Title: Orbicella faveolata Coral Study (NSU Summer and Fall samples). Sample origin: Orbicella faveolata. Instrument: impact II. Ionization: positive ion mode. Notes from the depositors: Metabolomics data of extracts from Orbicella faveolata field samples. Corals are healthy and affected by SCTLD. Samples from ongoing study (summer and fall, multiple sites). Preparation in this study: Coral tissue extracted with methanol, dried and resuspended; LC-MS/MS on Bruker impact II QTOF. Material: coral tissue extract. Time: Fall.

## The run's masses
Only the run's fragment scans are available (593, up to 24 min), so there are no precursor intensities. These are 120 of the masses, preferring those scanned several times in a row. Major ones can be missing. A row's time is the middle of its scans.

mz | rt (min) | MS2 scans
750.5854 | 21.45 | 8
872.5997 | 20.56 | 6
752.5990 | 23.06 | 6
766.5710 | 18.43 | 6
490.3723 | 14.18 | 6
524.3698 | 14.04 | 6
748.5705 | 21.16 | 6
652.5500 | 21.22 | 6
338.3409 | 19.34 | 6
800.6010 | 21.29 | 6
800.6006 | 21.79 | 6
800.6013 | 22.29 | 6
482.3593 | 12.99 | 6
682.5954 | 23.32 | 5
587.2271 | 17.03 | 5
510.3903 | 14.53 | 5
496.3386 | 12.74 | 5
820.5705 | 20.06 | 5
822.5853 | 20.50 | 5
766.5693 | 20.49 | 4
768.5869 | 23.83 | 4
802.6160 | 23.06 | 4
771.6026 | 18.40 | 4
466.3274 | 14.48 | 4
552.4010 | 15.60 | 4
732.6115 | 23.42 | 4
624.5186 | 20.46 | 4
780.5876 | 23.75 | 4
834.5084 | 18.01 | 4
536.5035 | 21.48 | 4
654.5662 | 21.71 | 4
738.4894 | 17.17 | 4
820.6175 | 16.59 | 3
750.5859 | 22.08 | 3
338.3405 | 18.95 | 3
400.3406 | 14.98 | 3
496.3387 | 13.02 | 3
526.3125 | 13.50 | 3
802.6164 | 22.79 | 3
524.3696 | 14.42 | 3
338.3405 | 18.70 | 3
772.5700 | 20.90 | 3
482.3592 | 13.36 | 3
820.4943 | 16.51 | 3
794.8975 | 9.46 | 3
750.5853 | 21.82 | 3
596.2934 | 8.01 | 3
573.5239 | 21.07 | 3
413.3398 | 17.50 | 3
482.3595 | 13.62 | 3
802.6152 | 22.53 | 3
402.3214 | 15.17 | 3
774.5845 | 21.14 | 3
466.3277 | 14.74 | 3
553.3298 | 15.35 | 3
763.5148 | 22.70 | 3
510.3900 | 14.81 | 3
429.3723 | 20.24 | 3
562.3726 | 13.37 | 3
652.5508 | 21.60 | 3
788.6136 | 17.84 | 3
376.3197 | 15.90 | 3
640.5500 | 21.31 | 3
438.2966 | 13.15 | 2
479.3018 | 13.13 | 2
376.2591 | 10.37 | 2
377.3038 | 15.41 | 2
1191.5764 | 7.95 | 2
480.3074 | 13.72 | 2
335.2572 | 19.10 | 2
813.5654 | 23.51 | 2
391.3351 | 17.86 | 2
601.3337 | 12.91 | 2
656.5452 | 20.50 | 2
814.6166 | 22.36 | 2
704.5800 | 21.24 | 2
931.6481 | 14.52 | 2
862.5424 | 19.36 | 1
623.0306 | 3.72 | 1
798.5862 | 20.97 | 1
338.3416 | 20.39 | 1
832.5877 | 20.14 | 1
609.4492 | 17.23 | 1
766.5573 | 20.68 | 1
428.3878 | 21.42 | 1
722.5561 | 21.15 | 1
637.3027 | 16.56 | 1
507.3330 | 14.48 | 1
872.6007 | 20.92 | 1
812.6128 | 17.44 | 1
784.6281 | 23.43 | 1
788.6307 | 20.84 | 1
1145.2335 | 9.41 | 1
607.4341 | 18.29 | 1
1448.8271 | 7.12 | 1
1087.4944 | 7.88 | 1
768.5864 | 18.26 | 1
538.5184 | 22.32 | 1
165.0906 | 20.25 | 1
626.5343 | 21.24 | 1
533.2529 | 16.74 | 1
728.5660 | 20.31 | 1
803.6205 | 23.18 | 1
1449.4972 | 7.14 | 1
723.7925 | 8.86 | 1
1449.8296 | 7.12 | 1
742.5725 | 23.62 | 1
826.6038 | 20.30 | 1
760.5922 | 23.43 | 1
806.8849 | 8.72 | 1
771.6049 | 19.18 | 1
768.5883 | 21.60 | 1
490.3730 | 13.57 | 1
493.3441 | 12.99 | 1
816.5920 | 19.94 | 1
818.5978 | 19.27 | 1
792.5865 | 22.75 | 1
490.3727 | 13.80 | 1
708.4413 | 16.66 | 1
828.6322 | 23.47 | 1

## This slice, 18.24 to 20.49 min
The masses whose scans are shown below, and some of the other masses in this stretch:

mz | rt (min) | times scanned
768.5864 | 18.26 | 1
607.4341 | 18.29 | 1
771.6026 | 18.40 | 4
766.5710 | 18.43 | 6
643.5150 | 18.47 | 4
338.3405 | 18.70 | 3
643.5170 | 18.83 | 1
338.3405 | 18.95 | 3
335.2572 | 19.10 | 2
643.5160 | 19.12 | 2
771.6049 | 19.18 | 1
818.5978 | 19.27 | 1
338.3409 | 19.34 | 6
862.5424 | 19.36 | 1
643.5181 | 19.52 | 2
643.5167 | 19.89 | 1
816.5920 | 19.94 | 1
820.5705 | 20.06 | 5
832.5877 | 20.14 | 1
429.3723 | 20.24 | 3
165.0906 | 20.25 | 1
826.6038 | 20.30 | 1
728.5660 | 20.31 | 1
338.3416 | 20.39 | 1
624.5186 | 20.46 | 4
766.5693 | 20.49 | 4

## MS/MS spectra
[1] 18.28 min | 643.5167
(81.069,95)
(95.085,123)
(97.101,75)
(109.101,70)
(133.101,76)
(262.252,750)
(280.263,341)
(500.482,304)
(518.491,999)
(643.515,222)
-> C36H72N2O5P+; most likely C36H71N2O5P as [M+H]+. No structure assigned.
Peaks: 81.069 C6H9+; 95.085 C7H11+; 97.101 C7H13+; 109.101 C8H13+; 133.101 C10H13+; 262.252 C18H32N+; 280.263 C18H34NO+; 500.482 C34H62NO+; 518.491 C34H64NO2+; 643.515 C36H72N2O5P+ (precursor)
Structure candidates for C36H71N2O5P [M+H]+, most likely first: CCCCCCCCCC=CCCC=CC(O)C(COP(=O)(O)CCN)NC(=O)CCCCCCCCCCCCCCC: 0.57; none of these: 0.43

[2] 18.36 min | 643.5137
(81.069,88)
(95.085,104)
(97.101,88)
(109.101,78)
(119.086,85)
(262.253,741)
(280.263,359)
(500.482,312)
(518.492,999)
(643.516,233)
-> C36H72N2O5P+; most likely C36H71N2O5P as [M+H]+. No structure assigned.
Peaks: 81.069 C6H9+; 95.085 C7H11+; 97.101 C7H13+; 109.101 C8H13+; 119.086 C9H11+; 262.253 C18H32N+; 280.263 C18H34NO+; 500.482 C34H62NO+; 518.492 C34H64NO2+; 643.516 C36H72N2O5P+ (precursor)
Structure candidates for C36H71N2O5P [M+H]+, most likely first: CCCCCCCCCC=CCCC=CC(O)C(COP(=O)(O)CCN)NC(=O)CCCCCCCCCCCCCCC: 0.57; none of these: 0.43

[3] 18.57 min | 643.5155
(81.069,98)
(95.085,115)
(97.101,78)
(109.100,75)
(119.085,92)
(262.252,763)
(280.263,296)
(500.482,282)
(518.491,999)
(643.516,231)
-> C36H72N2O5P+; most likely C36H71N2O5P as [M+H]+. No structure assigned.
Peaks: 81.069 C6H9+; 95.085 C7H11+; 97.101 C7H13+; 109.100 C8H13+; 119.085 C9H11+; 262.252 C18H32N+; 280.263 C18H34NO+; 500.482 C34H62NO+; 518.491 C34H64NO2+; 643.516 C36H72N2O5P+ (precursor)
Structure candidates for C36H71N2O5P [M+H]+, most likely first: CCCCCCCCCC=CCCC=CC(O)C(COP(=O)(O)CCN)NC(=O)CCCCCCCCCCCCCCC: 0.57; none of these: 0.43

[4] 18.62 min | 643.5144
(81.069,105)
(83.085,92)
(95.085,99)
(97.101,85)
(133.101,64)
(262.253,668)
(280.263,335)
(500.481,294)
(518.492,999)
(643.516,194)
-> C36H72N2O5P+; most likely C36H71N2O5P as [M+H]+. No structure assigned.
Peaks: 81.069 C6H9+; 83.085 C6H11+; 95.085 C7H11+; 97.101 C7H13+; 133.101 C10H13+; 262.253 C18H32N+; 280.263 C18H34NO+; 500.481 C34H62NO+; 518.492 C34H64NO2+; 643.516 C36H72N2O5P+ (precursor)
Structure candidates for C36H71N2O5P [M+H]+, most likely first: CCCCCCCCCC=CCCC=CC(O)C(COP(=O)(O)CCN)NC(=O)CCCCCCCCCCCCCCC: 0.57; none of these: 0.43

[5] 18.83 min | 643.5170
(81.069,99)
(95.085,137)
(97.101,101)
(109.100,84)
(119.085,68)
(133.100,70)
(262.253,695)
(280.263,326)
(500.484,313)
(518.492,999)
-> C36H72N2O5P+; most likely C36H71N2O5P as [M+H]+. No structure assigned.
Peaks: 81.069 C6H9+; 95.085 C7H11+; 97.101 C7H13+; 109.100 C8H13+; 119.085 C9H11+; 133.100 C10H13+; 262.253 C18H32N+; 280.263 C18H34NO+; 518.492 C34H64NO2+
Structure candidates for C36H71N2O5P [M+H]+, most likely first: CCCCCCCCCC=CCCC=CC(O)C(COP(=O)(O)CCN)NC(=O)CCCCCCCCCCCCCCC: 0.57; none of these: 0.43

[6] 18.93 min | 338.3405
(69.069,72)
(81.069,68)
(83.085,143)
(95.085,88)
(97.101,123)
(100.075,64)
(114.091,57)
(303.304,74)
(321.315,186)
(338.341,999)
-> C22H44NO+; most likely C22H43NO as [M+H]+. No structure assigned.
Peaks: 69.069 C5H9+; 81.069 C6H9+; 83.085 C6H11+; 95.085 C7H11+; 97.101 C7H13+; 100.075 C5H10NO+; 114.091 C6H12NO+; 303.304 C22H39+; 321.315 C22H41O+; 338.341 C22H44NO+ (precursor)

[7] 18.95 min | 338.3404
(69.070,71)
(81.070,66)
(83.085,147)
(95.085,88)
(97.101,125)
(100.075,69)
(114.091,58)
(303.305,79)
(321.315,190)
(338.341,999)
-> C22H44NO+; most likely C22H43NO as [M+H]+. No structure assigned. Likely class: Fatty Acyls.
Peaks: 69.070 C5H9+; 81.070 C6H9+; 83.085 C6H11+; 95.085 C7H11+; 97.101 C7H13+; 100.075 C5H10NO+; 114.091 C6H12NO+; 303.305 C22H39+; 321.315 C22H41O+; 338.341 C22H44NO+ (precursor)

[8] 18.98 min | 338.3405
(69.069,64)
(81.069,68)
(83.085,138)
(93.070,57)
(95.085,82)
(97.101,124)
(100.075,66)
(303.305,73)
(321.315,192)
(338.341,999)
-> C22H44NO+; most likely C22H43NO as [M+H]+. No structure assigned. Likely class: Fatty Acyls.
Peaks: 69.069 C5H9+; 81.069 C6H9+; 83.085 C6H11+; 93.070 C7H9+; 95.085 C7H11+; 97.101 C7H13+; 100.075 C5H10NO+; 303.305 C22H39+; 321.315 C22H41O+; 338.341 C22H44NO+ (precursor)

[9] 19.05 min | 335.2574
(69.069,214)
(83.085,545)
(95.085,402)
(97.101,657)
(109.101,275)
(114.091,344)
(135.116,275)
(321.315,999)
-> Ion formula C21H35O3+; adduct and structure open. A better scan would help confirm this.
Peaks: 69.069 C5H9+; 83.085 C6H11+; 95.085 C7H11+; 97.101 C7H13+; 109.101 C8H13+; 135.116 C10H15+
Structure candidates for C21H34O3 [M+H]+, most likely first: 3-[(Z)-hexadec-7-enyl]-4-methylfuran-2,5-dione, CCCCCCCCC=CCCCCCCC1=C(C)C(=O)OC1=O: 0.06; CCCC(C)CC(C)CC(C)C=C(C)c1oc(=O)c(C)c(O)c1C: 0.05; none of these: 0.89

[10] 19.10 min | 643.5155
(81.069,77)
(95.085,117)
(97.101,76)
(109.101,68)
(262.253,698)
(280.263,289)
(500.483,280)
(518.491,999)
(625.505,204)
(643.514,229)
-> C36H72N2O5P+; most likely C36H71N2O5P as [M+H]+. No structure assigned.
Peaks: 81.069 C6H9+; 95.085 C7H11+; 97.101 C7H13+; 109.101 C8H13+; 262.253 C18H32N+; 280.263 C18H34NO+; 500.483 C34H62NO+; 518.491 C34H64NO2+; 625.505 C36H70N2O4P+; 643.514 C36H72N2O5P+ (precursor)
Structure candidates for C36H71N2O5P [M+H]+, most likely first: CCCCCCCCCC=CCCC=CC(O)C(COP(=O)(O)CCN)NC(=O)CCCCCCCCCCCCCCC: 0.57; none of these: 0.43

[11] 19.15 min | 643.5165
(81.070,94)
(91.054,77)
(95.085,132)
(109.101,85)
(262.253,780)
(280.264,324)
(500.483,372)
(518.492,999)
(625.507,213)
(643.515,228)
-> C36H72N2O5P+; most likely C36H71N2O5P as [M+H]+. No structure assigned.
Peaks: 81.070 C6H9+; 91.054 C7H7+; 95.085 C7H11+; 109.101 C8H13+; 262.253 C18H32N+; 280.264 C18H34NO+; 518.492 C34H64NO2+; 625.507 C36H70N2O4P+; 643.515 C36H72N2O5P+ (precursor)
Structure candidates for C36H71N2O5P [M+H]+, most likely first: CCCCCCCCCC=CCCC=CC(O)C(COP(=O)(O)CCN)NC(=O)CCCCCCCCCCCCCCC: 0.57; none of these: 0.43

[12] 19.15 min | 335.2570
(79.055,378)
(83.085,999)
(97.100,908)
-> Ion formula C21H35O3+; adduct and structure open.
Peaks: 79.055 C6H7+; 83.085 C6H11+; 97.100 C7H13+
Structure candidates for C21H34O3 [M+H]+, most likely first: 3-[(Z)-hexadec-7-enyl]-4-methylfuran-2,5-dione, CCCCCCCCC=CCCCCCCC1=C(C)C(=O)OC1=O: 0.12; CCOC(C)(C)CCCC(C)CCOc1ccc2c(c1)OCC2C: 0.09; CC1CCC(C)(COC(=O)C2C(=O)C3(C)CCC2C3(C)C)C1(C)C: 0.05; 3-hexadec-14-enyl-4-methylfuran-2,5-dione, CC=CCCCCCCCCCCCCCC1=C(C)C(=O)OC1=O: 0.04; none of these: 0.70

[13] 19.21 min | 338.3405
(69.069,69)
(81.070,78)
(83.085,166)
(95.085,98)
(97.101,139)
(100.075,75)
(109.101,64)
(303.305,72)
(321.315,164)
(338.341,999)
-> Tentatively the lipid FA 22:1 amide (C22H43NO, [M+H]+).
Peaks: 69.069 C5H9+; 81.070 C6H9+; 83.085 C6H11+; 95.085 C7H11+; 97.101 C7H13+; 100.075 C5H10NO+; 109.101 C8H13+; 321.315 C22H41O+; 338.341 C22H44NO+ (precursor)

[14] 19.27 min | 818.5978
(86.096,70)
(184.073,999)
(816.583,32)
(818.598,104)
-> Best ion formula, uncertain: C43H85N3O9P+.
Peaks: 86.096 C5H12N+; 818.598 C43H85N3O9P+ (precursor)

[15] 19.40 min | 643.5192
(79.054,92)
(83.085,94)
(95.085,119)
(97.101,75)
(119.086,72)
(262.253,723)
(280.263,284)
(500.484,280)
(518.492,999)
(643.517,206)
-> C36H72N2O5P+; most likely C36H71N2O5P as [M+H]+. No structure assigned.
Peaks: 79.054 C6H7+; 83.085 C6H11+; 95.085 C7H11+; 97.101 C7H13+; 119.086 C9H11+; 280.263 C18H34NO+; 518.492 C34H64NO2+; 643.517 C36H72N2O5P+ (precursor)
Structure candidates for C36H71N2O5P [M+H]+, most likely first: CCCCCCCCCC=CCCC=CC(O)C(COP(=O)(O)CCN)NC(=O)CCCCCCCCCCCCCCC: 0.57; none of these: 0.43

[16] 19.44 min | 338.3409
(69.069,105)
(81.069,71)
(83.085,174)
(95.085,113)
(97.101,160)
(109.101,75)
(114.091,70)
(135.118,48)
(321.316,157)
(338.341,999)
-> Tentatively the lipid FA 22:1 amide (C22H43NO, [M+H]+).
Peaks: 69.069 C5H9+; 81.069 C6H9+; 83.085 C6H11+; 95.085 C7H11+; 97.101 C7H13+; 109.101 C8H13+; 114.091 C6H12NO+; 338.341 C22H44NO+ (precursor)

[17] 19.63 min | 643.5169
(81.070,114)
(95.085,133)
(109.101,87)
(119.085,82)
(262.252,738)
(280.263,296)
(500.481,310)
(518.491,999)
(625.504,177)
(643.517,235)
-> C36H72N2O5P+; most likely C36H71N2O5P as [M+H]+. No structure assigned.
Peaks: 81.070 C6H9+; 95.085 C7H11+; 109.101 C8H13+; 119.085 C9H11+; 262.252 C18H32N+; 280.263 C18H34NO+; 500.481 C34H62NO+; 518.491 C34H64NO2+; 625.504 C36H70N2O4P+; 643.517 C36H72N2O5P+ (precursor)
Structure candidates for C36H71N2O5P [M+H]+, most likely first: CCCCCCCCCC=CCCC=CC(O)C(COP(=O)(O)CCN)NC(=O)CCCCCCCCCCCCCCC: 0.57; none of these: 0.43

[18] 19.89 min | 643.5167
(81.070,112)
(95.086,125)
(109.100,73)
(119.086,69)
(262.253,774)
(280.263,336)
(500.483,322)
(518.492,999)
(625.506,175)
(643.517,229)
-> C36H72N2O5P+; most likely C36H71N2O5P as [M+H]+. No structure assigned.
Peaks: 81.070 C6H9+; 95.086 C7H11+; 109.100 C8H13+; 119.086 C9H11+; 262.253 C18H32N+; 280.263 C18H34NO+; 518.492 C34H64NO2+; 625.506 C36H70N2O4P+; 643.517 C36H72N2O5P+ (precursor)
Structure candidates for C36H71N2O5P [M+H]+, most likely first: CCCCCCCCCC=CCCC=CC(O)C(COP(=O)(O)CCN)NC(=O)CCCCCCCCCCCCCCC: 0.57; none of these: 0.43

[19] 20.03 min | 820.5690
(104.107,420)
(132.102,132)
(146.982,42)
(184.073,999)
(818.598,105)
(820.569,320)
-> Small ions: 132.102 C6H14NO2+, 104.107 C5H14NO+. Commonly read as 104.107 (choline), though other structures fit. No formula scored well. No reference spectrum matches.

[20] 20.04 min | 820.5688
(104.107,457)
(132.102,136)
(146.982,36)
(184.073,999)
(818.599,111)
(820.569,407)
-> Small ions: 132.102 C6H14NO2+, 104.107 C5H14NO+. Commonly read as 104.107 (choline), though other structures fit. No formula scored well. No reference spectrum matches.

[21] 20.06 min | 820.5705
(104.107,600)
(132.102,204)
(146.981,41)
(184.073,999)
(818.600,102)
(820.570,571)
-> Small ions: 132.102 C6H14NO2+, 104.107 C5H14NO+. Commonly read as 104.107 (choline), though other structures fit. No formula scored well. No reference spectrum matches.

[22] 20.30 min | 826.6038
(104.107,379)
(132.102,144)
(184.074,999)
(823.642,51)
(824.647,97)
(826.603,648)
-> Small ions: 132.102 C6H14NO2+, 104.107 C5H14NO+. Commonly read as 104.107 (choline), though other structures fit. No formula scored well. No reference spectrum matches.

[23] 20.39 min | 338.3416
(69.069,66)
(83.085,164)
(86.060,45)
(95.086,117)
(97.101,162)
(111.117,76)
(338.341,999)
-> C22H44NO+; most likely C22H43NO as [M+H]+. No structure assigned.
Peaks: 69.069 C5H9+; 83.085 C6H11+; 86.060 C4H8NO+; 95.086 C7H11+; 97.101 C7H13+; 111.117 C8H15+; 338.341 C22H44NO+ (precursor)

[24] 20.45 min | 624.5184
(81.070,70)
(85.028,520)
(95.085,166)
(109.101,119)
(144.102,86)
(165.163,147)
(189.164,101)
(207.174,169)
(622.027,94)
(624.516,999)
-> Candidate ion formulas, none certain: C37H70NO6+, score 0.89. Assuming C37H70NO6+: fragment formulas: 207.174 C14H23O+, 189.164 C14H21+, 165.163 C12H21+, 109.101 C8H13+, 95.085 C7H11+, 85.028 C4H5O2+, 81.070 C6H9+. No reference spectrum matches.

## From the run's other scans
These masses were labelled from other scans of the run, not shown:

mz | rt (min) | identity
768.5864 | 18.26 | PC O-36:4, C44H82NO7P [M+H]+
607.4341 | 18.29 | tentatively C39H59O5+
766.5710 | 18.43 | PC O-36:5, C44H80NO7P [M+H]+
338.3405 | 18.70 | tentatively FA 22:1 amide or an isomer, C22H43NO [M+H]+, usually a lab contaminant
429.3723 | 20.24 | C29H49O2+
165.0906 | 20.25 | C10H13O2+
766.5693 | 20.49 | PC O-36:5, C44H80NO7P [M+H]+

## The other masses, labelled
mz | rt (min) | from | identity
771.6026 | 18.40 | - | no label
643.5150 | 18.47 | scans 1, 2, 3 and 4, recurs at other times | probably C36H71N2O5P [M+H]+ (perhaps background, or a peak's tail)
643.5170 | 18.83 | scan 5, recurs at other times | probably C36H71N2O5P [M+H]+ (perhaps background, or a peak's tail)
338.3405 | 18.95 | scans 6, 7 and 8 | probably C22H43NO [M+H]+
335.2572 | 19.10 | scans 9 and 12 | probably C21H35O3+
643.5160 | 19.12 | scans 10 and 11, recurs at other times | probably C36H71N2O5P [M+H]+ (perhaps background, or a peak's tail)
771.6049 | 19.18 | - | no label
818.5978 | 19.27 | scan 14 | tentatively C43H85N3O9P+
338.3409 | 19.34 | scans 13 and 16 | tentatively FA 22:1 amide, C22H43NO [M+H]+, usually a lab contaminant
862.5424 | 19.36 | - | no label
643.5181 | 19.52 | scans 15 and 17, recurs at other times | probably C36H71N2O5P [M+H]+ (perhaps background, or a peak's tail)
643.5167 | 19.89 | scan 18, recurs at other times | probably C36H71N2O5P [M+H]+ (perhaps background, or a peak's tail)
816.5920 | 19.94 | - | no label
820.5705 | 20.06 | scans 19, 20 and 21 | no label
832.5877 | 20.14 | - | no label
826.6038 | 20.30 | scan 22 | no label
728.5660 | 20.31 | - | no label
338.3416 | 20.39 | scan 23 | probably C22H43NO [M+H]+
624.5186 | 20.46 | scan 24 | no label